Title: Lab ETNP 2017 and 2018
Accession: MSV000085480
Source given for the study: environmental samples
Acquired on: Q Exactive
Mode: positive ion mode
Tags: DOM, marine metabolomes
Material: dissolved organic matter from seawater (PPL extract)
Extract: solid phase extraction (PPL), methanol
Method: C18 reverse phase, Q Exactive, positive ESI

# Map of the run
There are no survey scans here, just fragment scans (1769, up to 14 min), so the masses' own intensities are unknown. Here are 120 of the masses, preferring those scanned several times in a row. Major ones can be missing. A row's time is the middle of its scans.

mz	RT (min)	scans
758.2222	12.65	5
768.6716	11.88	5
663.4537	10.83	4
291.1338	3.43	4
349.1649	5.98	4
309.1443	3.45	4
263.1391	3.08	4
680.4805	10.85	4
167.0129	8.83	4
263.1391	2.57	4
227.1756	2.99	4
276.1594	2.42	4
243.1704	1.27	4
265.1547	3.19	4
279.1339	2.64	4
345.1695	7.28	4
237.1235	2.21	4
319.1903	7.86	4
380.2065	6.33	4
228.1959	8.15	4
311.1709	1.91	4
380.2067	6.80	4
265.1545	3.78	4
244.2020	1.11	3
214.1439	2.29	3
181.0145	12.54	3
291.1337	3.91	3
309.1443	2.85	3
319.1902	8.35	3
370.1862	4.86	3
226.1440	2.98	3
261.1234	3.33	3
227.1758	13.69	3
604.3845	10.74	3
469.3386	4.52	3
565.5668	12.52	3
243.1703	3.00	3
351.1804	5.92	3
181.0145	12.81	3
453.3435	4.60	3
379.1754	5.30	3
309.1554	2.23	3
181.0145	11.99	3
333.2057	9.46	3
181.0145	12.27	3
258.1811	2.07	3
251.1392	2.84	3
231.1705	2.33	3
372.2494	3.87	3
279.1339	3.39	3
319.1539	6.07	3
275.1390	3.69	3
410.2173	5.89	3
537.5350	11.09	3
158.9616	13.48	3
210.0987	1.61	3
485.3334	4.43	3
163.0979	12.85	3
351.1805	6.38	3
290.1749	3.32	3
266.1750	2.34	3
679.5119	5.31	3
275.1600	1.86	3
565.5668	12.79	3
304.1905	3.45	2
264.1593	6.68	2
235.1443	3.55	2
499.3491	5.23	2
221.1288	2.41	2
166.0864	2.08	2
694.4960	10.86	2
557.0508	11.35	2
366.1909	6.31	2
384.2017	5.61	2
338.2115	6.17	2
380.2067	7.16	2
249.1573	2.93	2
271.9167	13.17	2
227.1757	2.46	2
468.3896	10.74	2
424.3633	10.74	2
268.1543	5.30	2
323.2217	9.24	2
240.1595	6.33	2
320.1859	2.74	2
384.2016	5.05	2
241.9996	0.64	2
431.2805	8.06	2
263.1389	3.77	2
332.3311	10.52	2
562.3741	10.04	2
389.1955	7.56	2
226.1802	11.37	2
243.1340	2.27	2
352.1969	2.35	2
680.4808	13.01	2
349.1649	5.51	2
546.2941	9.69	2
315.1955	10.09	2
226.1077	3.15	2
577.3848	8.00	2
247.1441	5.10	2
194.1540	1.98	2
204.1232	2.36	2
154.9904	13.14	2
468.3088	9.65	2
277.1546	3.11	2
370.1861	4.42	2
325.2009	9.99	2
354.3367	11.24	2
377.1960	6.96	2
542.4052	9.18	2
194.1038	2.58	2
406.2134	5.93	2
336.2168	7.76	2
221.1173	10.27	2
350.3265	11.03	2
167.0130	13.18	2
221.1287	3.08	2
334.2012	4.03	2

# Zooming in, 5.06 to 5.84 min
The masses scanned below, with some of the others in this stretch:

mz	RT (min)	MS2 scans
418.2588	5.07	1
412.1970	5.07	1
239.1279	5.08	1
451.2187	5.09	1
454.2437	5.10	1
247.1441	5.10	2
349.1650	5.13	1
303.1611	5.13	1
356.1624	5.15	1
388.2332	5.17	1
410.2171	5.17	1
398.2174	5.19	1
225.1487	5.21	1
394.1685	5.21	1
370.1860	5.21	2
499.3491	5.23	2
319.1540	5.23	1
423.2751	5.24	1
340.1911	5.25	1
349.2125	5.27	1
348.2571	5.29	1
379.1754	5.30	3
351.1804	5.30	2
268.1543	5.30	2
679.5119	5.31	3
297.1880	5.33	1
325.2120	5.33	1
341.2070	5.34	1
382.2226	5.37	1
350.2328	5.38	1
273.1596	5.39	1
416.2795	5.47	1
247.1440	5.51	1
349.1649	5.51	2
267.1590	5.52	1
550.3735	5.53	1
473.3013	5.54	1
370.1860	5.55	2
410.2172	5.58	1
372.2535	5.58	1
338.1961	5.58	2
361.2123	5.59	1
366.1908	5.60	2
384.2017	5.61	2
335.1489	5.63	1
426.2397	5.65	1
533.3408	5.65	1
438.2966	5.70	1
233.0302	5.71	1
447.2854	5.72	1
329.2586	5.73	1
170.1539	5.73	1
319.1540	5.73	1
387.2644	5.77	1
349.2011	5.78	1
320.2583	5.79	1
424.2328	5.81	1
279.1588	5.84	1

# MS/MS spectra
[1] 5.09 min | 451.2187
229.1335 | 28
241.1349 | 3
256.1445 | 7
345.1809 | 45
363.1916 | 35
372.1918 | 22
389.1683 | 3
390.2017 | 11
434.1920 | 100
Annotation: Best ion formula, uncertain: C21H31N4O7+.
Fragment ions: 229.1335 C14H17N2O+ | 256.1445 C15H18N3O+ | 345.1809 C19H25N2O4+ | 363.1916 C19H27N2O5+ | 372.1918 C20H26N3O4+ | 390.2017 C20H28N3O5+ | 434.1920 C21H28N3O7+

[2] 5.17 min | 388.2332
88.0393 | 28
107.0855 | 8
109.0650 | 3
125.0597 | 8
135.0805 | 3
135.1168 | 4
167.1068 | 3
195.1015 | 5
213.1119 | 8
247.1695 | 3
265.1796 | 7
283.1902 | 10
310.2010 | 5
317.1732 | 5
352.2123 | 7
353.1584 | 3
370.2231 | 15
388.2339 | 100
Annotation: Best ion formula, uncertain: C19H34NO7+.
Fragment ions: 88.0393 C3H6NO2+ | 107.0855 C8H11+ | 109.0650 C7H9O+ | 125.0597 C7H9O2+ | 135.0805 C9H11O+ | 135.1168 C10H15+ | 167.1068 C10H15O2+ | 195.1015 C11H15O3+ | 213.1119 C11H17O4+ | 247.1695 C16H23O2+ | 265.1796 C16H25O3+ | 283.1902 C16H27O4+ | 310.2010 C17H28NO4+ | 352.2123 C19H30NO5+ | 370.2231 C19H32NO6+ | 388.2339 C19H34NO7+ precursor

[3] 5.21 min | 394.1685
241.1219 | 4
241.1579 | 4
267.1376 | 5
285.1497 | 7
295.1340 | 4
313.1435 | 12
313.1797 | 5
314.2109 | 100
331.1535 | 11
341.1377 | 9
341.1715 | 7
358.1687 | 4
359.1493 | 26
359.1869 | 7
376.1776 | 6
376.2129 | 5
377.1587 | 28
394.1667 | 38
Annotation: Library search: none. Tentative formulas, best first: C20H28NO5S+, score 0.10. Neutral losses: SO3 to 314.2109.

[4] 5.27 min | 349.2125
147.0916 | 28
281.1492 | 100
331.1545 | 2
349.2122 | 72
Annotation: Best ion formula, uncertain: C19H29N2O4+.
Fragment ions: 147.0916 C9H11N2+ | 281.1492 C14H21N2O4+ | 349.2122 C19H29N2O4+ precursor

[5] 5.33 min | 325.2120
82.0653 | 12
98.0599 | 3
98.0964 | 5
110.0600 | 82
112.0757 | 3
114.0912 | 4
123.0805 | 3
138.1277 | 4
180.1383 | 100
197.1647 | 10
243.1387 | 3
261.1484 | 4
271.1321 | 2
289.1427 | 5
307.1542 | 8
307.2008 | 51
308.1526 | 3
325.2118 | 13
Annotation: The ion is C17H29N2O4+.
Fragment ions: 82.0653 C5H8N+ | 98.0964 C6H12N+ | 110.0600 C6H8NO+ | 180.1383 C11H18NO+ | 197.1647 C11H21N2O+ | 307.2008 C17H27N2O3+ | 325.2118 C17H29N2O4+ precursor

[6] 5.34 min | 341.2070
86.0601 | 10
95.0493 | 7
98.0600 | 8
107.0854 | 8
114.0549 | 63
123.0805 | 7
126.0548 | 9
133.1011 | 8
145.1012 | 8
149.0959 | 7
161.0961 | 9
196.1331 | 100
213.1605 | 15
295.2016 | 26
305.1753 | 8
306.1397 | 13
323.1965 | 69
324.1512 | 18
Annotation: The ion is C17H29N2O5+.
Fragment ions: 86.0601 C4H8NO+ | 95.0493 C6H7O+ | 98.0600 C5H8NO+ | 107.0854 C8H11+ | 114.0549 C5H8NO2+ | 123.0805 C8H11O+ | 126.0548 C6H8NO2+ | 133.1011 C10H13+ | 145.1012 C11H13+ | 149.0959 C10H13O+ | 161.0961 C11H13O+ | 196.1331 C11H18NO2+ | 213.1605 C11H21N2O2+ | 295.2016 C16H27N2O3+ | 323.1965 C17H27N2O4+

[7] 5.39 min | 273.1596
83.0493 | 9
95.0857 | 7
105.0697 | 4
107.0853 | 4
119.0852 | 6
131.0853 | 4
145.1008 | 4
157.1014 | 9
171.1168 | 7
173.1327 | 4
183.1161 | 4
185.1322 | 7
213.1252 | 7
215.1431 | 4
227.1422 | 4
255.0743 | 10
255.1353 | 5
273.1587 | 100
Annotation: Best ion formula, uncertain: C16H21N2O2+. This spectrum alone may not be enough to confirm it.
Fragment ions: 83.0493 C5H7O+ | 95.0857 C7H11+ | 105.0697 C8H9+ | 107.0853 C8H11+ | 119.0852 C9H11+ | 131.0853 C10H11+ | 145.1008 C11H13+ | 157.1014 C12H13+ | 171.1168 C13H15+ | 173.1327 C13H17+ | 183.1161 C14H15+ | 185.1322 C14H17+ | 215.1431 C15H19O+ | 273.1587 C16H21N2O2+ precursor

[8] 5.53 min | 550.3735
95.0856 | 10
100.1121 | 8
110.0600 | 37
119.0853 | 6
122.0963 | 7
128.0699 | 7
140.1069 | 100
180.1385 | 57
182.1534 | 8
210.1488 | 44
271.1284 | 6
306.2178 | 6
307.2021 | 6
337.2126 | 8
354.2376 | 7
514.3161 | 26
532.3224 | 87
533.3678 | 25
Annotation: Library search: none. No formula scored well. Small ions: 140.1069 C8H14NO+, 122.0963 C8H12N+, 119.0853 C9H11+, 110.0600 C6H8NO+, 100.1121 C6H14N+, 95.0856 C7H11+.

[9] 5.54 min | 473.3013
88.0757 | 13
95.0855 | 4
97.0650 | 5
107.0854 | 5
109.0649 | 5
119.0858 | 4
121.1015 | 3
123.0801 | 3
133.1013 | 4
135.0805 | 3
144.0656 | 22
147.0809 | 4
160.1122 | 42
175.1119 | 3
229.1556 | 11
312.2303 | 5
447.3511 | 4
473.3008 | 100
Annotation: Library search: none. Tentative formulas, best first: C27H41N2O5+, score 0.75. Under C27H41N2O5+: assigned product ions: 229.1556 C11H21N2O3+, 175.1119 C12H15O+, 160.1122 C11H14N+, 147.0809 C10H11O+, 144.0656 C6H10NO3+, 135.0805 C9H11O+, 133.1013 C10H13+, 123.0801 C8H11O+, 121.1015 C9H13+, 119.0858 C9H11+, 109.0649 C7H9O+, 107.0854 C8H11+, 97.0650 C6H9O+, 95.0855 C7H11+, 88.0757 C4H10NO+.

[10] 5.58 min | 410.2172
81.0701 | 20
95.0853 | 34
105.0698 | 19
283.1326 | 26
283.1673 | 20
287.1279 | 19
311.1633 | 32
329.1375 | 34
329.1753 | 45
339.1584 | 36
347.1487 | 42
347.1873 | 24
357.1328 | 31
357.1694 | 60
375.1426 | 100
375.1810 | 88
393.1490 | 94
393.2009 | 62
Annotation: Ion C21H32NO7+, likely [M+NH4]+ of C21H28O7; structure open. This scan alone may not settle the call.
Fragment ions: 81.0701 C6H9+ | 95.0853 C7H11+ | 105.0698 C8H9+ | 283.1326 C18H19O3+ | 311.1633 C20H23O3+ | 329.1375 C19H21O5+ | 329.1753 C20H25O4+ | 339.1584 C21H23O4+ | 347.1487 C19H23O6+ | 357.1694 C21H25O5+ | 375.1810 C21H27O6+

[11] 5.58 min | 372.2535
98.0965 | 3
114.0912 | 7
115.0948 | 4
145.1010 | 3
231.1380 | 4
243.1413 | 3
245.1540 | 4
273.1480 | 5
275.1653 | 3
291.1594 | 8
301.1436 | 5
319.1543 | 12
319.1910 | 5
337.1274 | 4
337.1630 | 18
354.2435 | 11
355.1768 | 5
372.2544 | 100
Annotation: Ion C23H34NO3+, likely [M+H]+ of C23H33NO3; structure open.

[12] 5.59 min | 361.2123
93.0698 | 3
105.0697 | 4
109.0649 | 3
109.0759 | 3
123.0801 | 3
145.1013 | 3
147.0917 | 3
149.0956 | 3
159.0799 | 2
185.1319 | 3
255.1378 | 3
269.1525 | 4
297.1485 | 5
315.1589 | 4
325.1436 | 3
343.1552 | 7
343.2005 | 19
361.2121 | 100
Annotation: The ion is C20H29N2O4+. This scan alone may not settle the call.
Fragment ions: 93.0698 C7H9+ | 105.0697 C8H9+ | 109.0649 C7H9O+ | 109.0759 C6H9N2+ | 123.0801 C8H11O+ | 145.1013 C11H13+ | 147.0917 C9H11N2+ | 149.0956 C10H13O+ | 159.0799 C11H11O+ | 185.1319 C14H17+ | 255.1378 C17H19O2+ | 297.1485 C19H21O3+ | 315.1589 C19H23O4+ | 343.2005 C20H27N2O3+ | 361.2121 C20H29N2O4+ precursor

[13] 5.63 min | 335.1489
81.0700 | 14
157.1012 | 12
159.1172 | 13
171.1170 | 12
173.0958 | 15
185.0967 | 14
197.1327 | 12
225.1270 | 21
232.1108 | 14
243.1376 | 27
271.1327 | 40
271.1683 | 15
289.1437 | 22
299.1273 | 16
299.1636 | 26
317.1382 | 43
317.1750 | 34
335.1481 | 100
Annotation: Ion C18H23O6+, likely [M+H]+ of C18H22O6; structure open.
Fragment ions: 81.0700 C6H9+ | 157.1012 C12H13+ | 159.1172 C12H15+ | 171.1170 C13H15+ | 173.0958 C12H13O+ | 185.0967 C13H13O+ | 197.1327 C15H17+ | 225.1270 C16H17O+ | 243.1376 C16H19O2+ | 271.1327 C17H19O3+ | 289.1437 C17H21O4+ | 299.1273 C18H19O4+ | 317.1382 C18H21O5+ | 335.1481 C18H23O6+ precursor

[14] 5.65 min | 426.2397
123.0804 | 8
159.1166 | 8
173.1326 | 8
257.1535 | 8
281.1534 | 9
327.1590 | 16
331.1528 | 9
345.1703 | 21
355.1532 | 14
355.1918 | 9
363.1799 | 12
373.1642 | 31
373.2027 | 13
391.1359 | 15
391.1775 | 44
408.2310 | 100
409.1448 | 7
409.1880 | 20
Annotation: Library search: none. No formula scored well. Small ions: 173.1326 C13H17+, 159.1166 C12H15+, 123.0804 C8H11O+.

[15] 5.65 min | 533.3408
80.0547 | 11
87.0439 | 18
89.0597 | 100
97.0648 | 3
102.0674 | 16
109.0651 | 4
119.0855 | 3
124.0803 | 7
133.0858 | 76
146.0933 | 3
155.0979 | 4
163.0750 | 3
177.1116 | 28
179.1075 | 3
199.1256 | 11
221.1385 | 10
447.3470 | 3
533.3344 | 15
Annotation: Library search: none. No formula scored well. Small ions: 133.0858 C6H13O3+, 89.0597 C4H9O2+, 87.0439 C4H7O2+. Commonly read as 133.0858 (polyethylene glycol unit), 89.0597 (polyethylene glycol unit), though other structures fit.

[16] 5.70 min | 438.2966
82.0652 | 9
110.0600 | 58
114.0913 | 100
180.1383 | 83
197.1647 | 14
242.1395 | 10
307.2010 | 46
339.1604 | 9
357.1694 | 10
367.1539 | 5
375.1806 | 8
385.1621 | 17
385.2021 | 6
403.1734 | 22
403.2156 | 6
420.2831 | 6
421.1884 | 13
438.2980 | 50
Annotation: The ion is C23H40N3O5+.
Fragment ions: 82.0652 C5H8N+ | 110.0600 C6H8NO+ | 114.0913 C6H12NO+ | 180.1383 C11H18NO+ | 197.1647 C11H21N2O+ | 242.1395 C12H20NO4+ | 307.2010 C17H27N2O3+ | 438.2980 C23H40N3O5+ precursor

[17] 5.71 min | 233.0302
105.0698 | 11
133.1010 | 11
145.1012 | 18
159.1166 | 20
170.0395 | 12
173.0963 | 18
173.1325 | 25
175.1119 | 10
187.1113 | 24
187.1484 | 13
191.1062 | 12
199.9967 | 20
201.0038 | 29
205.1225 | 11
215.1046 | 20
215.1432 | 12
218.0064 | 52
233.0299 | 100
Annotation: Best ion formula, uncertain: C9H13O3S2+. This spectrum alone may not be enough to confirm it.

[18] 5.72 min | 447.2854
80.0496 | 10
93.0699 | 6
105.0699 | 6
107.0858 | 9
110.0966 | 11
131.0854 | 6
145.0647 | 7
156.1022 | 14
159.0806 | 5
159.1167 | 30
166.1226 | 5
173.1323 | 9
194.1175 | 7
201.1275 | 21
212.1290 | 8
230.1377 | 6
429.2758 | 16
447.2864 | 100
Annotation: The ion is C25H39N2O5+.
Fragment ions: 80.0496 C5H6N+ | 93.0699 C7H9+ | 105.0699 C8H9+ | 107.0858 C8H11+ | 110.0966 C7H12N+ | 131.0854 C10H11+ | 145.0647 C10H9O+ | 156.1022 C8H14NO2+ | 159.0806 C11H11O+ | 159.1167 C12H15+ | 166.1226 C10H16NO+ | 173.1323 C13H17+ | 194.1175 C11H16NO2+ | 201.1275 C14H17O+ | 212.1290 C11H18NO3+ | 230.1377 C11H20NO4+ | 429.2758 C25H37N2O4+ | 447.2864 C25H39N2O5+ precursor

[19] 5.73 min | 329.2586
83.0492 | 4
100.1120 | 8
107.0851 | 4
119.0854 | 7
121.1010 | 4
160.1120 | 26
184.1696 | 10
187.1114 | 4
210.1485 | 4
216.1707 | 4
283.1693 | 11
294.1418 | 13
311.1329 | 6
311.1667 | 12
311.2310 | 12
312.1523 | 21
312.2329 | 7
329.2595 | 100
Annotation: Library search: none. No formula scored well. Neutral losses: NH3 to 312.2329. Small ions: 160.1120 C11H14N+, 121.1010 C9H13+, 119.0854 C9H11+, 107.0851 C8H11+, 100.1120 C6H14N+, 83.0492 C5H7O+.

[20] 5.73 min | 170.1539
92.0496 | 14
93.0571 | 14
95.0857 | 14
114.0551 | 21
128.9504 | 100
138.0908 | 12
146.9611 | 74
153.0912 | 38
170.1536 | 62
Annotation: Best ion formula, uncertain: C10H20NO+. Possibly formed in the source.

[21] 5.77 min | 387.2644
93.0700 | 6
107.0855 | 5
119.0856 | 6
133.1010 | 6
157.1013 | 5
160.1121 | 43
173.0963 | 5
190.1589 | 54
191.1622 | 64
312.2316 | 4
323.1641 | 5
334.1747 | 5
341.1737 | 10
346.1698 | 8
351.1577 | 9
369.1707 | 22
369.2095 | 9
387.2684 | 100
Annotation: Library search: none. No formula scored well. Small ions: 160.1121 C11H14N+, 157.1013 C12H13+, 133.1010 C10H13+, 119.0856 C9H11+, 107.0855 C8H11+, 93.0700 C7H9+.

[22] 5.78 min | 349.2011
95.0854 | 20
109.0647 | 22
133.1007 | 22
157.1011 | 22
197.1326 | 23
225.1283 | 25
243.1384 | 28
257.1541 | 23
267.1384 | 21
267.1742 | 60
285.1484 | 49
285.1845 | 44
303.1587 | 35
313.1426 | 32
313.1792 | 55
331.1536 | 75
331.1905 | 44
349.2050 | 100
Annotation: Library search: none. No formula scored well. Neutral losses: H2O to 331.1905, 2 H2O to 313.1792, C2H6O to 303.1587, CH2O2 + H2O to 285.1845. Small ions: 157.1011 C12H13+, 133.1007 C10H13+, 109.0647 C7H9O+, 95.0854 C7H11+.

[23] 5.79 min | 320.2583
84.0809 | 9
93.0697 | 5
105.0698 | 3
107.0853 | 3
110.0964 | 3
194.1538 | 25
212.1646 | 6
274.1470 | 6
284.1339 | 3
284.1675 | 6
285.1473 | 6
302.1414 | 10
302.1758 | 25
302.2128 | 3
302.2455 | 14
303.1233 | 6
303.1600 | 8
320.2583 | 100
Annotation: The ion is C20H34NO2+.

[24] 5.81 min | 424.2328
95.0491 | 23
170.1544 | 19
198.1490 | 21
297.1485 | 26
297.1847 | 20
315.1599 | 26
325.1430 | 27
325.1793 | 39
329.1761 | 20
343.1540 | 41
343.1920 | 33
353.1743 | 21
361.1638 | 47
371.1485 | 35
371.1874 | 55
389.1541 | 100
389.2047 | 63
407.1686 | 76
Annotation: The ion is C22H34NO7+.

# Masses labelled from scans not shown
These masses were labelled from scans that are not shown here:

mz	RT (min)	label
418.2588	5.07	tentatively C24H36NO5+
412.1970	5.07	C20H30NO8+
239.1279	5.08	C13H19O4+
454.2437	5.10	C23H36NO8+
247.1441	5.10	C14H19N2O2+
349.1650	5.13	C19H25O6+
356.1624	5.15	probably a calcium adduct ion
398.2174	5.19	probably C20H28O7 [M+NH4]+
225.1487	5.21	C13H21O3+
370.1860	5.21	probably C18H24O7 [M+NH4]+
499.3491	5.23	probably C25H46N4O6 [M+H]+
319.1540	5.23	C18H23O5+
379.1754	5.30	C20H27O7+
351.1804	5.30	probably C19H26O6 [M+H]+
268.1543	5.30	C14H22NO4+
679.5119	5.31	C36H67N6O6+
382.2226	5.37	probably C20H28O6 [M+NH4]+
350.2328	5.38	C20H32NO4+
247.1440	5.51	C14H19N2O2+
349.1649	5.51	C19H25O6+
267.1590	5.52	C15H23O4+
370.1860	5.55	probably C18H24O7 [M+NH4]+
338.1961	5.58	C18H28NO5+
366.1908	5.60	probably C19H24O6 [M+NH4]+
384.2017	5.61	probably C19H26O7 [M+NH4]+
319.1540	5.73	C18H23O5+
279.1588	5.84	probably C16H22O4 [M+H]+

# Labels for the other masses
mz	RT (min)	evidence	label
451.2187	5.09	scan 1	tentatively C21H31N4O7+
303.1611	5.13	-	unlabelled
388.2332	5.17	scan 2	tentatively C19H34NO7+
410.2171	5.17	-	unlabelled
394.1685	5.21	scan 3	unlabelled
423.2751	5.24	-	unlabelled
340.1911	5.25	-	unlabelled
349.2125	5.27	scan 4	tentatively C19H29N2O4+
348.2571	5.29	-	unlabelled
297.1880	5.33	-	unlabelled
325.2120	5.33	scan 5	C17H29N2O4+
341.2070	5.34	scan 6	C17H29N2O5+
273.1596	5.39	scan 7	tentatively C16H21N2O2+
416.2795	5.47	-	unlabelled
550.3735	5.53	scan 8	unlabelled
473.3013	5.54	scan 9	unlabelled
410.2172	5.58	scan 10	probably C21H28O7 [M+NH4]+
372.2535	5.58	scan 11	probably C23H33NO3 [M+H]+
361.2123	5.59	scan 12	probably C20H29N2O4+
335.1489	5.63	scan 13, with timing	probably [M+H-H2O]+ of the molecule that gives 370.1860 (C18H24O7)
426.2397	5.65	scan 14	unlabelled
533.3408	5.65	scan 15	unlabelled
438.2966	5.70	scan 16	C23H40N3O5+
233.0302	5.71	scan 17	tentatively C9H13O3S2+
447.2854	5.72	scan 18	C25H39N2O5+
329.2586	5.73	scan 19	unlabelled
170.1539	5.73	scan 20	tentatively C10H20NO+
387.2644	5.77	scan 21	unlabelled
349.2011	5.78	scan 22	unlabelled
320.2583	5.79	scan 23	probably C20H34NO2+
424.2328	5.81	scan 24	probably C22H34NO7+

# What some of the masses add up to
- At 5.55 min, 2 masses probably come from one molecule, C18H24O7: 370.1860 [M+NH4]+ and 335.1489 [M+H-H2O]+.